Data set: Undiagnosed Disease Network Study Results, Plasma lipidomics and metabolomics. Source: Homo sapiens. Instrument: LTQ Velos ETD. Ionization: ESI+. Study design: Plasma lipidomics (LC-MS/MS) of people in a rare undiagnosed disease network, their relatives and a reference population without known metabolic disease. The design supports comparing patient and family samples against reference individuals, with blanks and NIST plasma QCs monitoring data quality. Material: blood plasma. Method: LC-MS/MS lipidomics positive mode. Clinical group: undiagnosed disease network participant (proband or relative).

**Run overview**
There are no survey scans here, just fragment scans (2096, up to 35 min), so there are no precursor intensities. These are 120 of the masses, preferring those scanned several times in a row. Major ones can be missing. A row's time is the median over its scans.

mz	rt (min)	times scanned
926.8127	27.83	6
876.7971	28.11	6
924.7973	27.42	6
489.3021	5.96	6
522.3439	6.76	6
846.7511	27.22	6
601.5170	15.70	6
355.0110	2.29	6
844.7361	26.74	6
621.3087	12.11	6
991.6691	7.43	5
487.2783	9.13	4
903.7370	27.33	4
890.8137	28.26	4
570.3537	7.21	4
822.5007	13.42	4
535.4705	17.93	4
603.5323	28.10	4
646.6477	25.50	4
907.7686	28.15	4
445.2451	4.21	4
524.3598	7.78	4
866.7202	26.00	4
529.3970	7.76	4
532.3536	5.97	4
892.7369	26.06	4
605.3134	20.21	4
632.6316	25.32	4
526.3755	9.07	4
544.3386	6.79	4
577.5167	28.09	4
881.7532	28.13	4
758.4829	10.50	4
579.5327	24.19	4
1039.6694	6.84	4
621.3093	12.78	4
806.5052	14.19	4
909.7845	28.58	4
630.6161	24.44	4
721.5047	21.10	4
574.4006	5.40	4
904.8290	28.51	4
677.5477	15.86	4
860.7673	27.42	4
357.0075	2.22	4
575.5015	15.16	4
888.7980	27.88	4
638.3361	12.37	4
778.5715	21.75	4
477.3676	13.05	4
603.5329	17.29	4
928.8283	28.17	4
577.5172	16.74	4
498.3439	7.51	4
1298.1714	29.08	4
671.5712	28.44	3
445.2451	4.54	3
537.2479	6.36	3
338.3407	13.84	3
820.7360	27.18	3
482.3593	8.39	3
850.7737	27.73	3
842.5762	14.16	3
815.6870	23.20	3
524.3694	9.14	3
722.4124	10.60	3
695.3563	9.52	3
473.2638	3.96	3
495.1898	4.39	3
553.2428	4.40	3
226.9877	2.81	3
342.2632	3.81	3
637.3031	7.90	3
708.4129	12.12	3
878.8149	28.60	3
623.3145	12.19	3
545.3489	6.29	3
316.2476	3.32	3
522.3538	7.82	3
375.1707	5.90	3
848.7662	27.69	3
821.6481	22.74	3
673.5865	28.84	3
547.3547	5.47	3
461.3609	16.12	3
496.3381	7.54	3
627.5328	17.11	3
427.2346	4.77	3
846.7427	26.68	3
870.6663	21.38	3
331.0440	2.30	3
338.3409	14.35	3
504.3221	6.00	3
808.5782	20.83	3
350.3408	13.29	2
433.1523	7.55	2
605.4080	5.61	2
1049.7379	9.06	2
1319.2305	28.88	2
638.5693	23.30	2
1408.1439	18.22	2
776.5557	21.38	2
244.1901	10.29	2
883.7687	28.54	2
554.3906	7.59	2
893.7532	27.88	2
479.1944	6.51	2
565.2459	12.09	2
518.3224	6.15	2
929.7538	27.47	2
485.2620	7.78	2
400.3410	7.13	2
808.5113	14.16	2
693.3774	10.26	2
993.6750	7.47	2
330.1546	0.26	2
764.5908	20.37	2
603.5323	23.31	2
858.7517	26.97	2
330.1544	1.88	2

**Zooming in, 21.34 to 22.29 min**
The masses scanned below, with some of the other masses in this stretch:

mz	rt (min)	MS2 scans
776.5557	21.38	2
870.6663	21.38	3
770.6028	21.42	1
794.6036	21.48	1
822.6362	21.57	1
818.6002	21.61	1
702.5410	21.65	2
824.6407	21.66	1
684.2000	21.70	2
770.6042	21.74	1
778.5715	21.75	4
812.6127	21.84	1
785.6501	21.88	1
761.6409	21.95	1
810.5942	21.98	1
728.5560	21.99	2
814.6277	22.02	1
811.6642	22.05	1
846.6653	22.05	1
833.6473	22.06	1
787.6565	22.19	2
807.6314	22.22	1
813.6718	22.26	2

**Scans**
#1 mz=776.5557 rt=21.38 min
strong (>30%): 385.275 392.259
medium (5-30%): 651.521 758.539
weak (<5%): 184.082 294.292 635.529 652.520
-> C45H79NO7P+; most likely C45H78NO7P as [M+H]+. No structure assigned.
Peak formulas, by exact mass: 385.275: C28H35N+•; 392.259: C26H34NO2+

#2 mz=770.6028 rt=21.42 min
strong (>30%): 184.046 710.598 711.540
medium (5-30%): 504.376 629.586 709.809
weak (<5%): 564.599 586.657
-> Tentative composition C44H85NO7P+. A better scan would help confirm this.

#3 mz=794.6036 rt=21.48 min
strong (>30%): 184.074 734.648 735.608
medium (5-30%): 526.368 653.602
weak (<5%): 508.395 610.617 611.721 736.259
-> C46H85NO7P+; most likely C46H84NO7P as [M+H]+. No structure assigned.

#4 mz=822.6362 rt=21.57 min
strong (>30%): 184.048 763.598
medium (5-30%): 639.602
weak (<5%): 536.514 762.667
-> Tentative composition C48H89NO7P+. A better scan would help confirm this. Much of the strong signal is not assigned to this ion.

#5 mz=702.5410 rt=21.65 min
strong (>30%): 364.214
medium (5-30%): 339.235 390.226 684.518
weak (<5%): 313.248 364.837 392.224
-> The ion is C39H77NO7P+. A better scan would help confirm this.
Peak formulas, by exact mass: 364.214: C21H33O3P+•

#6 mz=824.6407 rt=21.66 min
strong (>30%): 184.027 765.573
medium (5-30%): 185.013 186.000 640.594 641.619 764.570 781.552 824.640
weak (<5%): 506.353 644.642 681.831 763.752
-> Tentative composition C48H89NO7P+. What was isolated is the M+2 isotope of that ion.

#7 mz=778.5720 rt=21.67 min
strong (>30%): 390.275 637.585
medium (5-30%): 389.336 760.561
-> Tentative composition C45H81NO7P+.
Peak formulas, by exact mass: 390.275: C20H41NO4P+; 760.561: C45H79NO6P+ (H2O lost)

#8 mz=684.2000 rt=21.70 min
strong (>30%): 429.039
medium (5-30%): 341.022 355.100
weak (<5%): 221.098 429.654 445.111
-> Likely siloxane background ion. A better scan would help confirm this.

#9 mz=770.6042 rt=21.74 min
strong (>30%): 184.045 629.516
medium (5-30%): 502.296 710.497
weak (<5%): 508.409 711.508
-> Tentative composition C44H85NO7P+. A better scan would help confirm this.

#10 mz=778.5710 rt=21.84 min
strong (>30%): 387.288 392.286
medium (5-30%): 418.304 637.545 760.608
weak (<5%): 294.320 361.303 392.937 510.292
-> The ion is C45H81NO7P+.

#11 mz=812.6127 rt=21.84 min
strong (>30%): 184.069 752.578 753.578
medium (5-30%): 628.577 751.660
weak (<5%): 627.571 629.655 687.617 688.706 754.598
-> The ion is C46H87NO8P+. A better scan would help confirm this.

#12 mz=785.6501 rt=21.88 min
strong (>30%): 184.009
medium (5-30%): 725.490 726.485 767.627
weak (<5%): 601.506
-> Tentative composition C45H90N2O6P+. A better scan would help confirm this.

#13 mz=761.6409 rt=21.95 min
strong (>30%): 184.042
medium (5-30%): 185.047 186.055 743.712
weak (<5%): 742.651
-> Tentative composition C43H88N2O6P+. What was isolated is the M+2 isotope of that ion.

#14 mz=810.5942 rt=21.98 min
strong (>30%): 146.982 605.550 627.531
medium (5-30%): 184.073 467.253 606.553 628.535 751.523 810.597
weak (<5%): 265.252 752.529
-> The ion is C44H86NNaO8P+. A better scan would help confirm this.
Peak formulas, by exact mass: 146.982: C2H5NaO4P+; 467.253: C23H41NaO6P+; 605.550: C39H73O4+; 751.523: C41H77NaO8P+ (C3H9N lost); 810.597: C44H86NNaO8P+ (precursor)

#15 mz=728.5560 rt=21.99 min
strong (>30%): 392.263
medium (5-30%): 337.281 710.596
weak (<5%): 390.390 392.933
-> Tentative composition C41H79NO7P+. A better scan would help confirm this.

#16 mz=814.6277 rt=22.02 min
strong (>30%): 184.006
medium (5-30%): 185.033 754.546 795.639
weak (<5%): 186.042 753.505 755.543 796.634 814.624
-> Tentative composition C46H89NO8P+. A better scan would help confirm this.

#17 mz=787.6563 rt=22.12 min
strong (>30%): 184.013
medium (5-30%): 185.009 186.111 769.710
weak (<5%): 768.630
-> A weak lead: SM 40:2;O2, C45H89N2O6P, [M+H]+. What was isolated is the M+2 isotope of that ion.

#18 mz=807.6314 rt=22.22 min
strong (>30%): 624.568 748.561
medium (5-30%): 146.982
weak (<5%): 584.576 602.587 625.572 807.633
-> A weak lead: SM 40:2;O2, C45H89N2O6P, [M+Na]+.
Peak formulas, by exact mass: 146.982: C2H5NaO4P+; 748.561: C42H80NNaO6P+ (C3H9N lost); 807.633: C45H89N2NaO6P+ (precursor)

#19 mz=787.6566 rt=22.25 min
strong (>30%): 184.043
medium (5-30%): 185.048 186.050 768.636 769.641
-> A weak lead: SM 40:2;O2, C45H89N2O6P, [M+H]+. What was isolated is the M+2 isotope of that ion.

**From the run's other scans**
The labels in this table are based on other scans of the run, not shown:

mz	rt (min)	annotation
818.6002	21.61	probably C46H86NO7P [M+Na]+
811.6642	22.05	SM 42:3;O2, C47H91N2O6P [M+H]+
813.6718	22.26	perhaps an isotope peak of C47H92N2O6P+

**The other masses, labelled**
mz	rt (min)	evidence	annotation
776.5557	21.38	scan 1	probably C45H78NO7P [M+H]+
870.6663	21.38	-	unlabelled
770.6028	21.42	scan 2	tentatively C44H85NO7P+
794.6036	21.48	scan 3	probably C46H84NO7P [M+H]+
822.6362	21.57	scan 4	tentatively C48H89NO7P+ (the spectrum may be mixed)
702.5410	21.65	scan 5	probably C39H77NO7P+
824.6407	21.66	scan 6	perhaps an isotope peak of C48H89NO7P+
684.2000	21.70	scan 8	probably a siloxane background ion
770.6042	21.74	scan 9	tentatively C44H85NO7P+
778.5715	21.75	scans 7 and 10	tentatively C45H81NO7P+
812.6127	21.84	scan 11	probably C46H87NO8P+
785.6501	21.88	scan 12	tentatively C45H90N2O6P+
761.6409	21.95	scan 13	perhaps an isotope peak of C43H88N2O6P+
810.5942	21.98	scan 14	probably C44H86NNaO8P+
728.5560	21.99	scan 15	tentatively C41H79NO7P+
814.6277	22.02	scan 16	tentatively C46H89NO8P+
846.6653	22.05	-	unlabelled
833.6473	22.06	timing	probably [M+Na]+ of the molecule that gives 811.6642 (SM 42:3;O2)
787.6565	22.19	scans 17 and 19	perhaps an isotope peak of C45H90N2O6P+
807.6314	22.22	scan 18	tentatively SM 40:2;O2, C45H89N2O6P [M+Na]+

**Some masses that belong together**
- At 22.05 min, 2 masses probably come from one molecule, SM 42:3;O2 (C47H91N2O6P): 811.6642 [M+H]+ and 833.6473 [M+Na]+.